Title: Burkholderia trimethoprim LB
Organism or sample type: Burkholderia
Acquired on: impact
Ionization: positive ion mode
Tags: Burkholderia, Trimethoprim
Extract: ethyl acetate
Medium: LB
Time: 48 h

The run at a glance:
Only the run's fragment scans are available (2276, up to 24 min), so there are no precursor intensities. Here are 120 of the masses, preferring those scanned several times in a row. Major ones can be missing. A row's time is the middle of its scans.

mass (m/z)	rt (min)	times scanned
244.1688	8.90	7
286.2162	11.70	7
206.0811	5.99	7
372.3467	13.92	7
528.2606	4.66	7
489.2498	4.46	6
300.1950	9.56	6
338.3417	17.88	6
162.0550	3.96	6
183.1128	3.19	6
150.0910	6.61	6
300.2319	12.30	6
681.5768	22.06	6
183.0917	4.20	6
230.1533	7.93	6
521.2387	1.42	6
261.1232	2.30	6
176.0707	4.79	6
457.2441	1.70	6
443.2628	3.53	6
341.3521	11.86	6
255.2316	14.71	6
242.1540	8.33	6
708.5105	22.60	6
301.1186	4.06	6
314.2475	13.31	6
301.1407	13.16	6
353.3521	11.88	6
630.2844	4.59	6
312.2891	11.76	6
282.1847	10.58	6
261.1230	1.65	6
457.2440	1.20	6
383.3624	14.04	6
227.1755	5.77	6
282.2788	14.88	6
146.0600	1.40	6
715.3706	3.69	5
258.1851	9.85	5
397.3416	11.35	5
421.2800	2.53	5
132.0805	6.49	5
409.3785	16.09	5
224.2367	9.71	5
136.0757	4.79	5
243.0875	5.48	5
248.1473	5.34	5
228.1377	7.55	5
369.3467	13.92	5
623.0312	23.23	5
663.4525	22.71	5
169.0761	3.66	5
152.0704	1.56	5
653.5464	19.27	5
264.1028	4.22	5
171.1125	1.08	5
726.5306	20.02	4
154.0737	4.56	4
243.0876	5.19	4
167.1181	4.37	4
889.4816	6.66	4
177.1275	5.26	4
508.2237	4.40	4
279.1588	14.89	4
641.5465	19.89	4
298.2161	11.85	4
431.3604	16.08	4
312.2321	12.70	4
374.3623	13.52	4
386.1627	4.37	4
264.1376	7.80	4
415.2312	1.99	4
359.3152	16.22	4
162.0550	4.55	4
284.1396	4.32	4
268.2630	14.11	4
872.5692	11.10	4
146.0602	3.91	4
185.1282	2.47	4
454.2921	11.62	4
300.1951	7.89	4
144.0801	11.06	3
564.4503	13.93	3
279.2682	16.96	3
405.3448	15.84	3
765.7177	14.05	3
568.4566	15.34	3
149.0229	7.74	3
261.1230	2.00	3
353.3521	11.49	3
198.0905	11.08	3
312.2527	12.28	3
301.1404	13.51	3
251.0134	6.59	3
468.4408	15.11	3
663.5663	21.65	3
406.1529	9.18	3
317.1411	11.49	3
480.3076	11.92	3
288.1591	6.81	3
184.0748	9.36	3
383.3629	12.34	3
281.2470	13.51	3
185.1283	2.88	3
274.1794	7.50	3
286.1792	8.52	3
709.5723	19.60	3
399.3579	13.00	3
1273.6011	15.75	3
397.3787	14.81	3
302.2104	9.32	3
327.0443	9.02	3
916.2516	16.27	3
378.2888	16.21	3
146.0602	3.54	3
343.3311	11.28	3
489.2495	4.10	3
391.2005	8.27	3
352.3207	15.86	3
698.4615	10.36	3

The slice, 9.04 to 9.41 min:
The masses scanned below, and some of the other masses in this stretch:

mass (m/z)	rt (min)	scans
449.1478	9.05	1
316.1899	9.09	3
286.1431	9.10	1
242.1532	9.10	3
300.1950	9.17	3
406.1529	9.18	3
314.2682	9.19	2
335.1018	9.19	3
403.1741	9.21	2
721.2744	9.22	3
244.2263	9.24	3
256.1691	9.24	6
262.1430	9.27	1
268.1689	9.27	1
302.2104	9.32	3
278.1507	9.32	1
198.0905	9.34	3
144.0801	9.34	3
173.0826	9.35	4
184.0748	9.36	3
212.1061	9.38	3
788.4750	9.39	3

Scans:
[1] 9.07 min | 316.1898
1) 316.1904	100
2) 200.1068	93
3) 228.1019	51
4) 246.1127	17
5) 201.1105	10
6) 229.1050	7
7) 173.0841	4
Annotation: Composition C19H26NO3+; not identified further.
Peaks: m/z 316.1904 C19H26NO3+ (precursor) | m/z 246.1127 C14H16NO3+ (loss of C5H10) | m/z 228.1019 C14H14NO2+ (loss of C5H12O) | m/z 200.1068 C13H14NO+ (loss of C6H12O2)

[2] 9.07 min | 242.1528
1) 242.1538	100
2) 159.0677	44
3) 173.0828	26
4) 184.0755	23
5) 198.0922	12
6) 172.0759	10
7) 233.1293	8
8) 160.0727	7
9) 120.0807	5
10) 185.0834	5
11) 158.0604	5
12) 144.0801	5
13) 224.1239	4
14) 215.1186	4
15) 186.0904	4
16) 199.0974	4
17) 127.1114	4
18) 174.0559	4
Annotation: Precursor loses C4H8 to 186.0904. Ranked ion formulas (unconfirmed): C16H20NO+ 0.80. If right, neutral C16H19NO, [M+H]+. Assuming C16H20NO+: fragments: 198.0922 C13H12NO+, 186.0904 C12H12NO+, 184.0755 C12H10NO+, 172.0759 C11H10NO+, 158.0604 C10H8NO+, 144.0801 C10H10N+, 127.1114 C8H15O+, 120.0807 C8H10N+. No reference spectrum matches.

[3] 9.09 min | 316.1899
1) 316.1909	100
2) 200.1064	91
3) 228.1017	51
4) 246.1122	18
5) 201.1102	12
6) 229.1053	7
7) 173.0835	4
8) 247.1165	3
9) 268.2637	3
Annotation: Composition C19H26NO3+; not identified further.
Peaks: m/z 316.1909 C19H26NO3+ (precursor) | m/z 246.1122 C14H16NO3+ (loss of C5H10) | m/z 228.1017 C14H14NO2+ (loss of C5H12O) | m/z 200.1064 C13H14NO+ (loss of C6H12O2)

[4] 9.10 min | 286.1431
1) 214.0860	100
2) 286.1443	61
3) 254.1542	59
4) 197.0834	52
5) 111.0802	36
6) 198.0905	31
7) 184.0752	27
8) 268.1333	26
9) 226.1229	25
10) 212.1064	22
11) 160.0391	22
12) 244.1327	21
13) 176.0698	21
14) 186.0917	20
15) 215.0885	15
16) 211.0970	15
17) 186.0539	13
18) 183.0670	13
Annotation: Composition C17H20NO3+; not identified further.
Peaks: m/z 286.1443 C17H20NO3+ (precursor) | m/z 268.1333 C17H18NO2+ (loss of H2O) | m/z 244.1327 C15H18NO2+ (loss of C2H2O) | m/z 226.1229 C15H16NO+ (loss of C2H4O2) | m/z 214.0860 C13H12NO2+ (loss of C4H8O) | m/z 212.1064 C14H14NO+ (loss of C3H6O2) | m/z 198.0905 C13H12NO+ (loss of C4H8O2) | m/z 197.0834 C13H11NO+• | m/z 186.0917 C12H12NO+ (loss of C5H8O2) | m/z 186.0539 C11H8NO2+ (loss of C6H12O) | m/z 184.0752 C12H10NO+ (loss of C5H10O2) | m/z 183.0670 C12H9NO+• | m/z 176.0698 C10H10NO2+ (loss of C7H10O) | m/z 160.0391 C9H6NO2+ (loss of C8H14O) | m/z 111.0802 C7H11O+ (loss of C10H9NO2)

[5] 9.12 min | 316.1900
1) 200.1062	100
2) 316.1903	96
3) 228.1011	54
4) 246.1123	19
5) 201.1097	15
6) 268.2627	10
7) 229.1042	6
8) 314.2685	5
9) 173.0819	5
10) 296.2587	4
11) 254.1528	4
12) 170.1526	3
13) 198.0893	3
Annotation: Composition C19H26NO3+; not identified further.
Peaks: m/z 316.1903 C19H26NO3+ (precursor) | m/z 254.1528 C17H20NO+ (loss of C2H6O2) | m/z 246.1123 C14H16NO3+ (loss of C5H10) | m/z 228.1011 C14H14NO2+ (loss of C5H12O) | m/z 200.1062 C13H14NO+ (loss of C6H12O2)

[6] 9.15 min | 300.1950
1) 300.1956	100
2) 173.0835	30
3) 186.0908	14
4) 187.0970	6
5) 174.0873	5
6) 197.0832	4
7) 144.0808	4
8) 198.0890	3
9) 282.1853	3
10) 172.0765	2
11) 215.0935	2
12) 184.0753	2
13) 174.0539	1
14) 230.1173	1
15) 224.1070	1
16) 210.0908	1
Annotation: C19H26NO2+; most likely C19H25NO2 as [M+H]+. No structure assigned. Class: Quinolines and derivatives.
Peaks: m/z 300.1956 C19H26NO2+ (precursor) | m/z 282.1853 C19H24NO+ (loss of H2O) | m/z 230.1173 C14H16NO2+ (loss of C5H10) | m/z 197.0832 C13H11NO+• | m/z 186.0908 C12H12NO+ (loss of C7H14O) | m/z 184.0753 C12H10NO+ (loss of C7H16O) | m/z 174.0539 C10H8NO2+ (loss of C9H18) | m/z 173.0835 C11H11NO+• | m/z 172.0765 C11H10NO+ (loss of C8H16O) | m/z 144.0808 C10H10N+ (loss of C9H16O2)

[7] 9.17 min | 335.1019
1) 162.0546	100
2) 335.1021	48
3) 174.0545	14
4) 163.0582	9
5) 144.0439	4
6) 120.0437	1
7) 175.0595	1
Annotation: C19H15N2O4+; most likely C19H14N2O4 as [M+H]+. No structure assigned.
Peaks: m/z 335.1021 C19H15N2O4+ (precursor) | m/z 174.0545 C10H8NO2+ (loss of C9H7NO2) | m/z 162.0546 C9H8NO2+ (loss of C10H7NO2) | m/z 144.0439 C9H6NO+ (loss of C10H9NO3)
Candidates for C19H14N2O4 [M+H]+, with the chance of each: 37% O=c1[nH]c2ccccc2c(O)c1Cc1c(O)c2ccccc2[nH]c1=O | 63% none of these

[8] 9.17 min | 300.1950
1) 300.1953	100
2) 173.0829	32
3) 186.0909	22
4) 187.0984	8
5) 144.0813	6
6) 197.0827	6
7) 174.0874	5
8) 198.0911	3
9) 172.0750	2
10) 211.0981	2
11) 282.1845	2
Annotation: C19H26NO2+; most likely C19H25NO2 as [M+H]+. No structure assigned. Class: Quinolines and derivatives.
Peaks: m/z 300.1953 C19H26NO2+ (precursor) | m/z 282.1845 C19H24NO+ (loss of H2O) | m/z 198.0911 C13H12NO+ (loss of C6H14O) | m/z 197.0827 C13H11NO+• | m/z 187.0984 C12H13NO+• | m/z 186.0909 C12H12NO+ (loss of C7H14O) | m/z 173.0829 C11H11NO+• | m/z 172.0750 C11H10NO+ (loss of C8H16O) | m/z 144.0813 C10H10N+ (loss of C9H16O2)

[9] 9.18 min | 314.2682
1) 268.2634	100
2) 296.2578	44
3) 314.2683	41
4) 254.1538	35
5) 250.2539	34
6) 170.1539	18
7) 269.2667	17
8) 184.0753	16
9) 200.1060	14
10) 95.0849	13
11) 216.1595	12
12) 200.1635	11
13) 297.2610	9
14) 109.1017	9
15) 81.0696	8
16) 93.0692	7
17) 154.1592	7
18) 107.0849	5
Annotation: C18H36NO3+; most likely C18H35NO3 as [M+H]+. No structure assigned.
Peaks: m/z 314.2683 C18H36NO3+ (precursor) | m/z 296.2578 C18H34NO2+ (loss of H2O) | m/z 268.2634 C17H34NO+ (loss of CH2O2) | m/z 250.2539 C17H32N+ (loss of CH2O2 + H2O) | m/z 216.1595 C11H22NO3+ (loss of C7H14) | m/z 200.1635 C11H22NO2+ (loss of C7H14O) | m/z 170.1539 C10H20NO+ (loss of C8H16O2) | m/z 154.1592 C10H20N+ (loss of C8H16O3) | m/z 109.1017 C8H13+ | m/z 107.0849 C8H11+ | m/z 95.0849 C7H11+ | m/z 93.0692 C7H9+ | m/z 81.0696 C6H9+

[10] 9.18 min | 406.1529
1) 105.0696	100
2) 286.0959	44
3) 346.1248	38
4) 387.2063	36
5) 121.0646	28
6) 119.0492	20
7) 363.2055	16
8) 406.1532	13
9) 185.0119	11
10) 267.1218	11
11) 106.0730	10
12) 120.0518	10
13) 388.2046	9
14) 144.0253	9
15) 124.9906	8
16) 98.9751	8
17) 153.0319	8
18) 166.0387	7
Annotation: Small ions: 105.0696 C8H9+. No confident formula. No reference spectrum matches.

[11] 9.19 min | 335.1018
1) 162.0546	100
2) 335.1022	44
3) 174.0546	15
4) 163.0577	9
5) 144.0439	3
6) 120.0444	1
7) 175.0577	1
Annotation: C19H15N2O4+; most likely C19H14N2O4 as [M+H]+. No structure assigned.
Peaks: m/z 335.1022 C19H15N2O4+ (precursor) | m/z 174.0546 C10H8NO2+ (loss of C9H7NO2) | m/z 162.0546 C9H8NO2+ (loss of C10H7NO2)
Candidates for C19H14N2O4 [M+H]+, with the chance of each: 37% O=c1[nH]c2ccccc2c(O)c1Cc1c(O)c2ccccc2[nH]c1=O | 63% none of these

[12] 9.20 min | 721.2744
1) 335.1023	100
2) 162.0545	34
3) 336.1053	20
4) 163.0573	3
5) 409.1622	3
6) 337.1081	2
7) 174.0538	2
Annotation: Ranked ion formulas (unconfirmed): C41H41N2O10+ 0.09. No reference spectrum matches.

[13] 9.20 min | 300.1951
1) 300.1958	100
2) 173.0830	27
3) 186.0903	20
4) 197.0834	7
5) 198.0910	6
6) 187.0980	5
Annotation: C19H26NO2+; most likely C19H25NO2 as [M+H]+. No structure assigned. Class: Quinolines and derivatives.
Peaks: m/z 300.1958 C19H26NO2+ (precursor) | m/z 198.0910 C13H12NO+ (loss of C6H14O) | m/z 197.0834 C13H11NO+• | m/z 187.0980 C12H13NO+• | m/z 186.0903 C12H12NO+ (loss of C7H14O) | m/z 173.0830 C11H11NO+•

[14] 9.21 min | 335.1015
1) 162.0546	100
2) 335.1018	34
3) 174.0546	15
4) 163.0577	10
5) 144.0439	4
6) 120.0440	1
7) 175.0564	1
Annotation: C19H15N2O4+; most likely C19H14N2O4 as [M+H]+. No structure assigned.
Peaks: m/z 335.1018 C19H15N2O4+ (precursor) | m/z 174.0546 C10H8NO2+ (loss of C9H7NO2) | m/z 162.0546 C9H8NO2+ (loss of C10H7NO2) | m/z 144.0439 C9H6NO+ (loss of C10H9NO3)
Candidates for C19H14N2O4 [M+H]+, with the chance of each: 37% O=c1[nH]c2ccccc2c(O)c1Cc1c(O)c2ccccc2[nH]c1=O | 63% none of these

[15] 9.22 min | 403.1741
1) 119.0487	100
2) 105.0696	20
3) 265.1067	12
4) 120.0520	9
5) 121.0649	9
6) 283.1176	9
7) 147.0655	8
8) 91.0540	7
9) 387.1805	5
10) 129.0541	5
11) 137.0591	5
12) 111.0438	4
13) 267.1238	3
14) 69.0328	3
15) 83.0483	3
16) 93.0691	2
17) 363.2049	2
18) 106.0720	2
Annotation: C22H27O7+; most likely C22H26O7 as [M+H]+. No structure assigned. Class: Benzene and substituted derivatives.
Peaks: m/z 283.1176 C14H19O6+ (loss of C8H8O) | m/z 265.1067 C14H17O5+ (loss of C8H10O2) | m/z 147.0655 C6H11O4+ | m/z 137.0591 C8H9O2+ | m/z 129.0541 C6H9O3+ | m/z 121.0649 C8H9O+ | m/z 119.0487 C8H7O+ | m/z 111.0438 C6H7O2+ | m/z 105.0696 C8H9+ | m/z 91.0540 C7H7+
Candidates for C22H26O7 [M+H]+, with the chance of each: 6% Cc1ccc(C2OC3COC(c4ccc(CO)cc4)OC3C(C(O)CO)O2)cc1 (in silico) | 4% Cc1ccc(C2OCC3OC(c4ccc(CO)cc4)OC(C(O)CO)C3O2)cc1 (in silico) | 4% Cc1ccc(C(=O)OCC(O)C(O)C(O)C2COC(c3ccc(C)cc3)O2)cc1 (in silico) | 86% none of these

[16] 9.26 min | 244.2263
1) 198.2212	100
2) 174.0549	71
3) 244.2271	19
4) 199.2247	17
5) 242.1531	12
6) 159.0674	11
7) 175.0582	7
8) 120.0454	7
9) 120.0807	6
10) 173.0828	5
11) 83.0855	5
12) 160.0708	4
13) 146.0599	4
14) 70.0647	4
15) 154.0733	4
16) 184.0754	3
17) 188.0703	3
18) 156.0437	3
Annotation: C14H30NO2+; most likely C14H29NO2 as [M+H]+. No structure assigned.

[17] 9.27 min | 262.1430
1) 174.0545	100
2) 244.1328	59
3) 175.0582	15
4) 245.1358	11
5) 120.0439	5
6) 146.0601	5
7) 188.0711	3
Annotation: C15H20NO3+; most likely C15H19NO3 as [M+H]+. No structure assigned.
Peaks: m/z 244.1328 C15H18NO2+ (loss of H2O) | m/z 174.0545 C10H8NO2+ (loss of C5H12O) | m/z 146.0601 C9H8NO+ (loss of C6H12O2) | m/z 120.0439 C7H6NO+ (loss of C8H14O2)
Candidates for C15H19NO3 [M+H]+, with the chance of each: 9% 2-(2-hydroxy-4-methylpentyl)-5-methylisoindole-1,3-dione, Cc1ccc2c(c1)C(=O)N(CC(O)CC(C)C)C2=O | 5% 4'-hydroxy-6'-propylspiro[1H-indole-3,2'-oxane]-2-one, CCCC1CC(O)CC2(O1)C(=O)Nc1ccccc12 | 86% none of these

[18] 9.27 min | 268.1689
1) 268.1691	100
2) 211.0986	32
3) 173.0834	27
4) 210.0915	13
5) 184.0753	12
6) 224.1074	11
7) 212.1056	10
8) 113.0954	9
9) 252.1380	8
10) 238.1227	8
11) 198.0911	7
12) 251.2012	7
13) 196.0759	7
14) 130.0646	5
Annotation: Formula only (level 4): C18H21NO, [M+H]+.
Peaks: m/z 268.1691 C18H22NO+ (precursor) | m/z 252.1380 C17H18NO+ (loss of CH4) | m/z 238.1227 C16H16NO+ (loss of C2H6) | m/z 224.1074 C15H14NO+ (loss of C3H8) | m/z 212.1056 C14H14NO+ (loss of C4H8) | m/z 211.0986 C14H13NO+• | m/z 210.0915 C14H12NO+ (loss of C4H10) | m/z 198.0911 C13H12NO+ (loss of C5H10) | m/z 196.0759 C13H10NO+ (loss of C5H12) | m/z 184.0753 C12H10NO+ (loss of C6H12) | m/z 173.0834 C11H11NO+• | m/z 130.0646 C9H8N+ (loss of C9H14O) | m/z 113.0954 C7H13O+ (loss of C11H9N)

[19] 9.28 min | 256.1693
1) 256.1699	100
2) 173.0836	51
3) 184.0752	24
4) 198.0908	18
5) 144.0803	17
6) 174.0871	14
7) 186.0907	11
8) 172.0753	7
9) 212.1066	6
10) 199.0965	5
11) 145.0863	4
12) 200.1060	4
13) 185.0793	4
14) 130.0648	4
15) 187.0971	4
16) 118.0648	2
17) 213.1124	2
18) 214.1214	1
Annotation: Ranked ion formulas (unconfirmed): C17H22NO+ 0.93. If right, neutral C17H21NO, [M+H]+. Assuming C17H22NO+: assigned product ions: 212.1066 C14H14NO+, 200.1060 C13H14NO+, 198.0908 C13H12NO+, 186.0907 C12H12NO+, 184.0752 C12H10NO+, 172.0753 C11H10NO+, 144.0803 C10H10N+, 130.0648 C9H8N+, 118.0648 C8H8N+. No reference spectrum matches.

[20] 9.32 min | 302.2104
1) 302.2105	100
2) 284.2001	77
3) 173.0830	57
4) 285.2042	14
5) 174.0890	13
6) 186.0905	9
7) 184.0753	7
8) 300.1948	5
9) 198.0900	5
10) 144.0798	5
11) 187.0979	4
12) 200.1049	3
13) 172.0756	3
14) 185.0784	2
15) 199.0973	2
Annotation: C19H28NO2+; most likely C19H27NO2 as [M+H]+. No structure assigned. Class: Quinolines and derivatives.
Peaks: m/z 302.2105 C19H28NO2+ (precursor) | m/z 284.2001 C19H26NO+ (loss of H2O) | m/z 186.0905 C12H12NO+ (loss of C7H16O) | m/z 173.0830 C11H11NO+• | m/z 172.0756 C11H10NO+ (loss of C8H18O) | m/z 144.0798 C10H10N+ (loss of C9H18O2)
Candidates for C19H27NO2 [M+H]+, with the chance of each: 26% CCCCCCCCCc1c(C)c(O)c2ccccc2[n+]1[O-] | 4% Cc1c(CCCCCCCCCO)[nH]c2ccccc2c1=O (in silico) | 70% none of these

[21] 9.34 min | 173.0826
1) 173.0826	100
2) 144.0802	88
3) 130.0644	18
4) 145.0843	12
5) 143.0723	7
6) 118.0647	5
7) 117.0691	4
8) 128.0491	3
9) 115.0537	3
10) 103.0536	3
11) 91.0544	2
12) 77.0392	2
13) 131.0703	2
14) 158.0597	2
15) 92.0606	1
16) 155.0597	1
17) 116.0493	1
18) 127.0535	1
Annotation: Small ions: 144.0802 C10H10N+, 130.0644 C9H8N+, 118.0647 C8H8N+. No confident formula. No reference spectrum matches.

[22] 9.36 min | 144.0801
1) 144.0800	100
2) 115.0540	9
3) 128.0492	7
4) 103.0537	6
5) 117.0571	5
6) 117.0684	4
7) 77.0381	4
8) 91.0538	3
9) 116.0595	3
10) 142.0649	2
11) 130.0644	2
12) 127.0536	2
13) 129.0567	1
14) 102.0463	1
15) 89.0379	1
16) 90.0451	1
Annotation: Composition C10H10N+; not identified further. Class: Indoles and derivatives.
Peaks: m/z 144.0800 C10H10N+ (precursor) | m/z 130.0644 C9H8N+ (loss of CH2) | m/z 129.0567 C9H7N+• | m/z 128.0492 C9H6N+ (loss of CH4) | m/z 127.0536 C10H7+ (loss of NH3) | m/z 117.0571 C8H7N+• | m/z 115.0540 C9H7+ (loss of CH3N) | m/z 103.0537 C8H7+ (loss of C2H3N) | m/z 102.0463 C8H6+• | m/z 91.0538 C7H7+ (loss of C3H3N) | m/z 89.0379 C7H5+ (loss of C3H5N) | m/z 77.0381 C6H5+ (loss of C4H5N)

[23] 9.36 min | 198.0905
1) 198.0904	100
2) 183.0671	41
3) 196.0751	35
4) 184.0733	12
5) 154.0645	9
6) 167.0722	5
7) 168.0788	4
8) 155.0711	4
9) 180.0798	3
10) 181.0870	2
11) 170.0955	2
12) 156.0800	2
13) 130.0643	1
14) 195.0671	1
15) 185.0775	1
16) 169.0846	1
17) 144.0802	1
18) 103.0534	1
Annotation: Composition C13H12NO+; not identified further.
Peaks: m/z 198.0904 C13H12NO+ (precursor) | m/z 183.0671 C12H9NO+• | m/z 180.0798 C13H10N+ (loss of H2O) | m/z 170.0955 C12H12N+ (loss of CO) | m/z 167.0722 C12H9N+• | m/z 156.0800 C11H10N+ (loss of C2H2O) | m/z 154.0645 C11H8N+ (loss of C2H4O)

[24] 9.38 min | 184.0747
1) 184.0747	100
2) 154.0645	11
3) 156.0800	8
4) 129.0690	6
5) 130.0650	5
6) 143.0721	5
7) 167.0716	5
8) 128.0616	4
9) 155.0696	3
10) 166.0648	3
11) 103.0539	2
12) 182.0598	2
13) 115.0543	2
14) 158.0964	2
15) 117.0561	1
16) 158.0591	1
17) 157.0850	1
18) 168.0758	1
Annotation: Composition C12H10NO+; not identified further.
Peaks: m/z 184.0747 C12H10NO+ (precursor) | m/z 166.0648 C12H8N+ (loss of H2O) | m/z 158.0591 C10H8NO+ (loss of C2H2) | m/z 156.0800 C11H10N+ (loss of CO) | m/z 154.0645 C11H8N+ (loss of CH2O) | m/z 143.0721 C10H9N+• | m/z 130.0650 C9H8N+ (loss of C3H2O) | m/z 129.0690 C10H9+ (loss of C2HNO) | m/z 128.0616 C10H8+• | m/z 115.0543 C9H7+ (loss of C3H3NO) | m/z 103.0539 C8H7+ (loss of C4H3NO)

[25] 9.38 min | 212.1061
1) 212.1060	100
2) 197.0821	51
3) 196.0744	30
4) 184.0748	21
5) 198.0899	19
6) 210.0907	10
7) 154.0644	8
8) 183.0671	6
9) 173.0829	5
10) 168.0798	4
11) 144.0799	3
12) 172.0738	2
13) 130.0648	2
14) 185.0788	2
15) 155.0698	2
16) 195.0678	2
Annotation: Precursor loses C2H4 to 184.0748. Small ions: 144.0799 C10H10N+. No confident formula. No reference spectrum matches.

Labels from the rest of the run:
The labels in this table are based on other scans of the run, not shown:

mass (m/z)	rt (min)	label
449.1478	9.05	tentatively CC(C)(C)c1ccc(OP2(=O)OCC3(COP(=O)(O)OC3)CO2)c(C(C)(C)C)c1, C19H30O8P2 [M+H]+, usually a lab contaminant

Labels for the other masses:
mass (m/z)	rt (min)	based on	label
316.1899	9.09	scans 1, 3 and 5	C19H26NO3+
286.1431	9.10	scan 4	C17H20NO3+
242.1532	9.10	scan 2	not assigned
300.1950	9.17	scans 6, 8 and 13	probably C19H25NO2 [M+H]+
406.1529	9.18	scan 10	not assigned
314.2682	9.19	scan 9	probably C18H35NO3 [M+H]+
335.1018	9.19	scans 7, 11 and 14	probably C19H14N2O4 [M+H]+
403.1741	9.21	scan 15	probably C22H26O7 [M+H]+
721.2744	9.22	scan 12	not assigned
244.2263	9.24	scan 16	probably C14H29NO2 [M+H]+
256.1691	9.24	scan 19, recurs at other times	not assigned (perhaps background, or a peak's tail)
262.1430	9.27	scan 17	probably C15H19NO3 [M+H]+
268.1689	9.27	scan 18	probably C18H21NO [M+H]+
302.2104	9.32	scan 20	probably C19H27NO2 [M+H]+
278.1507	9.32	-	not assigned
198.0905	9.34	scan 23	C13H12NO+
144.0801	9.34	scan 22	C10H10N+
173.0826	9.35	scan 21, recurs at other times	not assigned (perhaps background, or a peak's tail)
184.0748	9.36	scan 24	C12H10NO+
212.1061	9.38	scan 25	not assigned
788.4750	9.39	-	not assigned